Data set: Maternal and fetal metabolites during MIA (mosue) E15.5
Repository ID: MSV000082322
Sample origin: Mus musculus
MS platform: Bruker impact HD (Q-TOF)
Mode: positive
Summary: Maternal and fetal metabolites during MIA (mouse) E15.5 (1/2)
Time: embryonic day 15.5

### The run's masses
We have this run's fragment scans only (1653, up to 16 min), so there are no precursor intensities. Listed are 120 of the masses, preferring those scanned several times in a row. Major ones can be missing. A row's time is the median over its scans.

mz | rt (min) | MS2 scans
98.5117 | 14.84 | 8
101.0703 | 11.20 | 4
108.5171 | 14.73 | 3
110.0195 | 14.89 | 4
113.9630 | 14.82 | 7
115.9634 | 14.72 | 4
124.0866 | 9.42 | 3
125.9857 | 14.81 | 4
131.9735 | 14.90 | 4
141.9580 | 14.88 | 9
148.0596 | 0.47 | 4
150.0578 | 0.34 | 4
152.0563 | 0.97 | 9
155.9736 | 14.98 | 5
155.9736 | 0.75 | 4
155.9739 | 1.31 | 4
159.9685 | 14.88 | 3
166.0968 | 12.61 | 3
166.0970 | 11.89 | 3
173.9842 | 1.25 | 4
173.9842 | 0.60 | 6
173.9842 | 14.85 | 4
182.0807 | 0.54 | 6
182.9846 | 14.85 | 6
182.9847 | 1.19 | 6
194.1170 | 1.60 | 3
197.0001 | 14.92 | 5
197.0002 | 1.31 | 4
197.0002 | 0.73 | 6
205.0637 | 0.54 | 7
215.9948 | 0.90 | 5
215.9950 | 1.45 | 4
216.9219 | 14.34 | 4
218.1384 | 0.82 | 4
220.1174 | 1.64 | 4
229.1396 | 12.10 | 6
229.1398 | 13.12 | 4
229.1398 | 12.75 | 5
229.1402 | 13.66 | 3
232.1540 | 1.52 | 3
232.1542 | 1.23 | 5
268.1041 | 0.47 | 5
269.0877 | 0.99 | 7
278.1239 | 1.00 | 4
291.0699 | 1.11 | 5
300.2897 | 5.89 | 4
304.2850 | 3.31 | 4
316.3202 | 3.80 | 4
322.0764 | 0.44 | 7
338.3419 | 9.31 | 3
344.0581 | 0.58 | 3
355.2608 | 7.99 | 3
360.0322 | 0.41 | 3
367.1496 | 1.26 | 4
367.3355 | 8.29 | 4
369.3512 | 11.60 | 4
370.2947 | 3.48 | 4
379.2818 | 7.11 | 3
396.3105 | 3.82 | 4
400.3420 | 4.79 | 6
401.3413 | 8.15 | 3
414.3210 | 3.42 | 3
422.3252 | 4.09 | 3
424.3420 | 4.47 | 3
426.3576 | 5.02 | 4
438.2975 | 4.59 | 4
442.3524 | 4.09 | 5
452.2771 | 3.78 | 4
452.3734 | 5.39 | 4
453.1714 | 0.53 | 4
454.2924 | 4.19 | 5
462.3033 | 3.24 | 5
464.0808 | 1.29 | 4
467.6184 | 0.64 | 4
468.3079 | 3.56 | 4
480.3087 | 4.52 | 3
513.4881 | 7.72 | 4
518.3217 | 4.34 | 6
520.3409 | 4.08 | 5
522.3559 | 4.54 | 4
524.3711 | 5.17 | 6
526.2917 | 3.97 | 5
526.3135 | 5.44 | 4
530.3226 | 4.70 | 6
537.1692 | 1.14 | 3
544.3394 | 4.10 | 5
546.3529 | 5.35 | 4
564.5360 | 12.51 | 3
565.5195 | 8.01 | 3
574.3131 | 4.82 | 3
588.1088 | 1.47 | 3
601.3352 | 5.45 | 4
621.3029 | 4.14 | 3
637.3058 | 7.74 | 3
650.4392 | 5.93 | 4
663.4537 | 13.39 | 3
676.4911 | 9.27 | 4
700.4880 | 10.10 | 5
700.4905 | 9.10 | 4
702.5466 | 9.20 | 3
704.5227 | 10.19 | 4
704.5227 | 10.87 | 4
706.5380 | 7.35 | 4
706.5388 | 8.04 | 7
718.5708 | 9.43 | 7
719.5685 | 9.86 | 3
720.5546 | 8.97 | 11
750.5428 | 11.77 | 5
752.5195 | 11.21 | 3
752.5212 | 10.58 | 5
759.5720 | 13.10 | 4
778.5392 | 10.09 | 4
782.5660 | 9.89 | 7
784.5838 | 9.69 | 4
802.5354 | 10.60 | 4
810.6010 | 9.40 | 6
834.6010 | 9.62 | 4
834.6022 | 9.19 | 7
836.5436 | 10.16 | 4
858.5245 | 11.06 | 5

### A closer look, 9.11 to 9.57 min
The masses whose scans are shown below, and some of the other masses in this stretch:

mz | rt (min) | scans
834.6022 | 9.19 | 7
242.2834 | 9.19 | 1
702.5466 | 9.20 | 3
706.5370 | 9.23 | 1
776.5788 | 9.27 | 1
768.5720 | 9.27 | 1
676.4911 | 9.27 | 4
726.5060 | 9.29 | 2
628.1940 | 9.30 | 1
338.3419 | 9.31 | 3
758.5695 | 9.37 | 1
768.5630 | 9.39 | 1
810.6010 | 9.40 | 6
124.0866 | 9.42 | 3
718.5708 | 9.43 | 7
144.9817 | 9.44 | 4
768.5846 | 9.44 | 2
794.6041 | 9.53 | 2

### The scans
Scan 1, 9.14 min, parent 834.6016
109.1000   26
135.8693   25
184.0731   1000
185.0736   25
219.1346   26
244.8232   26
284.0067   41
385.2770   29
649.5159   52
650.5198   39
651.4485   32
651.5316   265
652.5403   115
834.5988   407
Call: Fragments are those of a phosphatidylcholine. Mass fits PC 40:6, C48H84NO8P, as [M+H]+.
Peak assignments: 184.0731 C5H15NO4P+ | 834.5988 C48H85NO8P+ (precursor)

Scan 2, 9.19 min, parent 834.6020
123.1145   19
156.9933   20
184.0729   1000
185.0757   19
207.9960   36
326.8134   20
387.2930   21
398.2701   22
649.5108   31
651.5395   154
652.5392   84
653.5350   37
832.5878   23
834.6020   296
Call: [M+H]+ of PC 40:6, C48H84NO8P (rule-based lipid annotation). Only the total of carbons and double bonds is known.
Peak assignments: 184.0729 C5H15NO4P+ | 652.5392 C39H75NO4P+ | 834.6020 C48H85NO8P+ (precursor)

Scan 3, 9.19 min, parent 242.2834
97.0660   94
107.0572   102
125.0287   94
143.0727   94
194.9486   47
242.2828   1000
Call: Ion formula probably C16H36N+.

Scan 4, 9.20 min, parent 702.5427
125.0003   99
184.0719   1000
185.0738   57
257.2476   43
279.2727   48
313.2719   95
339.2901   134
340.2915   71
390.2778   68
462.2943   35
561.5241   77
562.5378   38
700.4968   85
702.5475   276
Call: Ion formula C39H77NO7P+; adduct and structure open. Confidence 0.91. Likely class: Glycerophospholipids.
Peak assignments: 125.0003 C2H6O4P+ | 184.0719 C5H15NO4P+ | 257.2476 C16H33O2+ | 313.2719 C19H37O3+ | 339.2901 C24H37N+• | 561.5241 C37H69O3+ | 702.5475 C39H77NO7P+ (precursor)

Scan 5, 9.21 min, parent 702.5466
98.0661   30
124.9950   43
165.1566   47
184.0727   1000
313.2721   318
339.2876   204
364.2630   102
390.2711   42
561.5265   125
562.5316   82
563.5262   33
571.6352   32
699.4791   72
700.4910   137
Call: Ion formula probably C39H77NO7P+. Confidence 0.79. Likely class: Glycerophospholipids. This scan alone may not settle the call.
Peak assignments: 184.0727 C5H15NO4P+ | 313.2721 C19H37O3+ | 339.2876 C21H39O3+ | 364.2630 C25H34NO+ | 562.5316 C33H73NO3P+

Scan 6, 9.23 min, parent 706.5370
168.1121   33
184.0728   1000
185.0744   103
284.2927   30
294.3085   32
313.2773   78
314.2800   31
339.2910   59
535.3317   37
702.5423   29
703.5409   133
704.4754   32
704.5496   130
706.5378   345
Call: Fragments are those of a phosphatidylcholine. Mass fits PC 30:0, C38H76NO8P, as [M+H]+.
Peak assignments: 184.0728 C5H15NO4P+ | 706.5378 C38H77NO8P+ (precursor)

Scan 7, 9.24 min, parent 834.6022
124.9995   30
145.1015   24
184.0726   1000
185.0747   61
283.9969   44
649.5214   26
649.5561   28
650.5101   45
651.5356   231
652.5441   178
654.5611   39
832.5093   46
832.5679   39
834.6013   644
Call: PC 40:6, C48H84NO8P, [M+H]+; phosphatidylcholine by its class-specific fragments.
Peak assignments: 184.0726 C5H15NO4P+ | 652.5441 C46H70NO+ | 834.6013 C48H85NO8P+ (precursor)

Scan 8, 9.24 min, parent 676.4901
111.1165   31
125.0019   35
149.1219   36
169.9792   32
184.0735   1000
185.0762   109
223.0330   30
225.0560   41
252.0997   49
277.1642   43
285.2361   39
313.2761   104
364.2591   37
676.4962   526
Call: Fragments are those of a phosphatidylcholine. Mass fits PC 28:1, C36H70NO8P, as [M+H]+.
Peak assignments: 184.0735 C5H15NO4P+ | 313.2761 C22H35N+• | 676.4962 C36H71NO8P+ (precursor)

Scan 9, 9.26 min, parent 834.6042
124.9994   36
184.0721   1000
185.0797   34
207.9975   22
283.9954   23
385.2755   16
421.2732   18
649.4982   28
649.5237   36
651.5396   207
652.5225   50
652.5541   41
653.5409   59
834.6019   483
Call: phosphatidylcholine; PC 40:6; C48H84NO8P; [M+H]+.
Peak assignments: 184.0721 C5H15NO4P+ | 834.6019 C48H85NO8P+ (precursor)

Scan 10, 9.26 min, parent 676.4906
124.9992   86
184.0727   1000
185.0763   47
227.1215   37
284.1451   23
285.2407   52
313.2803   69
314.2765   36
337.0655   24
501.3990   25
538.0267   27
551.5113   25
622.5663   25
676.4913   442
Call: Fragments are those of a phosphatidylcholine. Mass fits PC 28:1, C36H70NO8P, as [M+H]+.
Peak assignments: 124.9992 C2H6O4P+ | 184.0727 C5H15NO4P+ | 285.2407 C17H33O3+ | 676.4913 C36H71NO8P+ (precursor)

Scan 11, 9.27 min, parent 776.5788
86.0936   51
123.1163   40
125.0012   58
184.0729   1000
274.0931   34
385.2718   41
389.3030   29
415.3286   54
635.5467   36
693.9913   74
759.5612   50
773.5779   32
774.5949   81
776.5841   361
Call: Tentatively the lipid PC 34:1;O (C42H82NO9P, [M+H]+). Confidence 0.52.
Peak assignments: 184.0729 C5H15NO4P+ | 776.5841 C42H83NO9P+ (precursor)

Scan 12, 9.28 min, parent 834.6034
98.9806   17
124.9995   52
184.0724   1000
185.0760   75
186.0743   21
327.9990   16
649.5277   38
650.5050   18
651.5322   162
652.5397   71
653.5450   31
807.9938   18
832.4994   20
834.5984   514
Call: [M+H]+ of PC 40:6, C48H84NO8P (rule-based lipid annotation).
Peak assignments: 124.9995 C2H6O4P+ | 184.0724 C5H15NO4P+ | 834.5984 C48H85NO8P+ (precursor)

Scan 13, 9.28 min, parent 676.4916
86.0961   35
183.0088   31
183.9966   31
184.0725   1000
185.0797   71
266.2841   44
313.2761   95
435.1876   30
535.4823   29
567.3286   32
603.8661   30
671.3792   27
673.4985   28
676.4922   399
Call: Lipid: PC 28:1 (C36H70NO8P, [M+H]+).
Peak assignments: 184.0725 C5H15NO4P+ | 185.0797 C9H13O4+ | 266.2841 C18H36N+ | 676.4922 C36H71NO8P+ (precursor)

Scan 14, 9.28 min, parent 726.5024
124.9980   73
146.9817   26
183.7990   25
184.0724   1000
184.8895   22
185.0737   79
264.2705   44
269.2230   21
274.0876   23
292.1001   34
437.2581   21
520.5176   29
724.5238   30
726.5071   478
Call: Likely formula C40H72NO8P ([M+H]+, ion C40H73NO8P+). Confidence 0.89. Likely class: Glycerophospholipids. This scan alone may not settle the call.
Peak assignments: 184.0724 C5H15NO4P+ | 726.5071 C40H73NO8P+ (precursor)

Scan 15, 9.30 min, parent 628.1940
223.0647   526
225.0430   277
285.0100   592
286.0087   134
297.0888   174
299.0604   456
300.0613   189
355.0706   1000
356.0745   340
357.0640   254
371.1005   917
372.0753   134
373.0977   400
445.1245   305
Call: Reads as siloxane background ion. This scan alone may not settle the call. Confidence 0.93.

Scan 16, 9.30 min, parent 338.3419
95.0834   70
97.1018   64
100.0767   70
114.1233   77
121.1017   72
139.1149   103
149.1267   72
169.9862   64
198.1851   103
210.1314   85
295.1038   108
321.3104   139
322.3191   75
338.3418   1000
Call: Ion formula probably C22H44NO+.

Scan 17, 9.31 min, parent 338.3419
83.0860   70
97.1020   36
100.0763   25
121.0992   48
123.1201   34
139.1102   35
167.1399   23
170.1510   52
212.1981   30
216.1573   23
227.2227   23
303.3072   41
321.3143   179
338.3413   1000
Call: Likely formula C22H43NO ([M+H]+, ion C22H44NO+).

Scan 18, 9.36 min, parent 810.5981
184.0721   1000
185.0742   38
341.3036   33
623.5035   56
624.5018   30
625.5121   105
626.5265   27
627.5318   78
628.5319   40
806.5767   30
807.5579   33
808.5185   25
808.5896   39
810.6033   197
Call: Likely formula C46H84NO8P ([M+H]+, ion C46H85NO8P+). Confidence 0.92. Likely class: Glycerophospholipids.
Peak assignments: 184.0721 C5H15NO4P+ | 625.5121 C34H74O7P+ | 627.5318 C41H71O4+ | 810.6033 C46H85NO8P+ (precursor)

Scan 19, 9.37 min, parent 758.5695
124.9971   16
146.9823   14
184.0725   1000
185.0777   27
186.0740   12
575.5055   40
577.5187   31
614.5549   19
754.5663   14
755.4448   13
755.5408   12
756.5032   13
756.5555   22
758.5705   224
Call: [M+H]+ of PC 34:2, C42H80NO8P (rule-based lipid annotation).
Peak assignments: 184.0725 C5H15NO4P+ | 758.5705 C42H81NO8P+ (precursor)

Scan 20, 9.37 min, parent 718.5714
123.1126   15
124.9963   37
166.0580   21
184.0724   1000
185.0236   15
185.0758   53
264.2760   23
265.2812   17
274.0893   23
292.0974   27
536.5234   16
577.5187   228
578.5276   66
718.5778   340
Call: ether phosphatidylcholine; PC O-32:1; C40H80NO7P; [M+H]+.
Peak assignments: 184.0724 C5H15NO4P+ | 577.5187 C37H69O4+ | 578.5276 C33H73NO4P+ | 718.5778 C40H81NO7P+ (precursor)

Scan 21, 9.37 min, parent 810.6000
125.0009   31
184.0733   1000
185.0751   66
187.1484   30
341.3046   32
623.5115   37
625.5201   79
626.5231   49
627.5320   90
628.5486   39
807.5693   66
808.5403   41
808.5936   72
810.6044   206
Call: Fragments are those of a phosphatidylcholine. Mass fits PC 38:4, C46H84NO8P, as [M+H]+. Sum composition; the individual chains are not resolved.
Peak assignments: 184.0733 C5H15NO4P+ | 626.5231 C37H73NO4P+ | 627.5320 C41H71O4+ | 810.6044 C46H85NO8P+ (precursor)

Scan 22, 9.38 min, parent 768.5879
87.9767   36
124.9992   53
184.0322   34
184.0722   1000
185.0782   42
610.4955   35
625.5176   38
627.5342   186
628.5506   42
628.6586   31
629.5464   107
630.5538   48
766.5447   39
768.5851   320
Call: [M+H]+ of PC O-36:4, C44H82NO7P (rule-based lipid annotation).
Peak assignments: 124.9992 C2H6O4P+ | 184.0722 C5H15NO4P+ | 627.5342 C41H71O4+ | 629.5464 C41H73O4+ | 630.5538 C37H77NO4P+ | 768.5851 C44H83NO7P+ (precursor)

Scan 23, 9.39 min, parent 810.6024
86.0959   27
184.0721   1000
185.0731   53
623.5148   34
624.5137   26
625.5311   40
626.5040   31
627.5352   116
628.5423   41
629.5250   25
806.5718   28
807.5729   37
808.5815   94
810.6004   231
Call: [M+H]+ of PC 38:4, C46H84NO8P (rule-based lipid annotation).
Peak assignments: 184.0721 C5H15NO4P+ | 810.6004 C46H85NO8P+ (precursor)

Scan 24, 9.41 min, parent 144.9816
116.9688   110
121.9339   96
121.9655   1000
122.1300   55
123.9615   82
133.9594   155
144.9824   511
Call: Reads as inorganic or metal-containing ion. Confidence 0.80.

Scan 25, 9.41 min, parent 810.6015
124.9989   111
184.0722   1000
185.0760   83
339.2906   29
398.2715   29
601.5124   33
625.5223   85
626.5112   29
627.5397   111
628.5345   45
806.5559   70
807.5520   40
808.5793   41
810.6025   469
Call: PC 38:4, C46H84NO8P, [M+H]+; phosphatidylcholine by its class-specific fragments.
Peak assignments: 124.9989 C2H6O4P+ | 184.0722 C5H15NO4P+ | 810.6025 C46H85NO8P+ (precursor)

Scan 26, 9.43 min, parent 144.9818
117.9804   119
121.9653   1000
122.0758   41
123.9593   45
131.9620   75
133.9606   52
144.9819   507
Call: Reads as inorganic or metal-containing ion. Confidence 0.80.

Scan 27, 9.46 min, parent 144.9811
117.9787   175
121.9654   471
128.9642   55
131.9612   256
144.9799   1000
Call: Reads as inorganic or metal-containing ion. Confidence 0.80.

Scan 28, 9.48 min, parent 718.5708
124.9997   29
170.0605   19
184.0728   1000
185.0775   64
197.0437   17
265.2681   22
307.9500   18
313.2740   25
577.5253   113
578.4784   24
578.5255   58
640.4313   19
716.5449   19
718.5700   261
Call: Level 3: PC O-32:1 | C40H80NO7P | [M+H]+.
Peak assignments: 184.0728 C5H15NO4P+ | 578.5255 C33H73NO4P+ | 718.5700 C40H81NO7P+ (precursor)

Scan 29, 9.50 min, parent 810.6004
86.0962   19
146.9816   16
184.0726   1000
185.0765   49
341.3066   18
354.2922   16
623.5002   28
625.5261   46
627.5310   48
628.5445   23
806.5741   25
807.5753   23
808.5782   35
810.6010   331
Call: Fragments are those of a phosphatidylcholine. Mass fits PC 38:4, C46H84NO8P, as [M+H]+.
Peak assignments: 184.0726 C5H15NO4P+ | 627.5310 C41H71O4+ | 810.6010 C46H85NO8P+ (precursor)

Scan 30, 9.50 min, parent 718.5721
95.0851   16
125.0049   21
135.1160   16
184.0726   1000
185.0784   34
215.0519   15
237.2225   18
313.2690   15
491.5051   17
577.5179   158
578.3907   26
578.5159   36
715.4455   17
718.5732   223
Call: [M+H]+ of PC O-32:1, C40H80NO7P (rule-based lipid annotation).
Peak assignments: 184.0726 C5H15NO4P+ | 577.5179 C37H69O4+ | 718.5732 C40H81NO7P+ (precursor)

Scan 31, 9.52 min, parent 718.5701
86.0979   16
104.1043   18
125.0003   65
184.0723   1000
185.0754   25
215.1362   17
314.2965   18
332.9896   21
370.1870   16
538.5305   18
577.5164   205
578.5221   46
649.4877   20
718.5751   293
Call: Level 3: PC O-32:1 | C40H80NO7P | [M+H]+. Only the total of carbons and double bonds is known.
Peak assignments: 125.0003 C2H6O4P+ | 184.0723 C5H15NO4P+ | 577.5164 C37H69O4+ | 718.5751 C40H81NO7P+ (precursor)

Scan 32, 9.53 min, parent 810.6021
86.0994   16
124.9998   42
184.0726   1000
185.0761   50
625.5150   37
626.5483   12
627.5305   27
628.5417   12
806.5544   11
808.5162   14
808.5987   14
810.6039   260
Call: [M+H]+ of PC 38:4, C46H84NO8P (rule-based lipid annotation).
Peak assignments: 124.9998 C2H6O4P+ | 184.0726 C5H15NO4P+ | 810.6039 C46H85NO8P+ (precursor)

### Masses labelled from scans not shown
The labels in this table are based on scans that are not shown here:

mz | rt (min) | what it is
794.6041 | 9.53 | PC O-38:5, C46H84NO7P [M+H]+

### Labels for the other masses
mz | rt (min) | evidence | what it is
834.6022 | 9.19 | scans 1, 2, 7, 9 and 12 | PC 40:6, C48H84NO8P [M+H]+
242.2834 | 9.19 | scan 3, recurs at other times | tentatively C16H36N+ (perhaps background, or a peak's tail)
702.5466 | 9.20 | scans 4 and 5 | C39H77NO7P+
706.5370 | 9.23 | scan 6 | PC 30:0, C38H76NO8P [M+H]+
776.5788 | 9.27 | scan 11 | tentatively PC 34:1;O, C42H82NO9P [M+H]+
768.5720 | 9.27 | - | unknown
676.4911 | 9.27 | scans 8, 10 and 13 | PC 28:1, C36H70NO8P [M+H]+
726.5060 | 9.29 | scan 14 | probably C40H72NO8P [M+H]+
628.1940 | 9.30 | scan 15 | probably a siloxane background ion
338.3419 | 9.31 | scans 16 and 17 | probably C22H43NO [M+H]+
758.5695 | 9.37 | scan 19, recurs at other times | PC 34:2, C42H80NO8P [M+H]+ (perhaps background, or a peak's tail)
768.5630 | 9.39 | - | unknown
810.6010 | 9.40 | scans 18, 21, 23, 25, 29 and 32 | PC 38:4, C46H84NO8P [M+H]+
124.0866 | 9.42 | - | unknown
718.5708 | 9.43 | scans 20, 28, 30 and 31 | PC O-32:1, C40H80NO7P [M+H]+
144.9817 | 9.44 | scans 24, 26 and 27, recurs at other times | probably an inorganic or metal-containing ion (perhaps background, or a peak's tail)
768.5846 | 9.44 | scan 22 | PC O-36:4, C44H82NO7P [M+H]+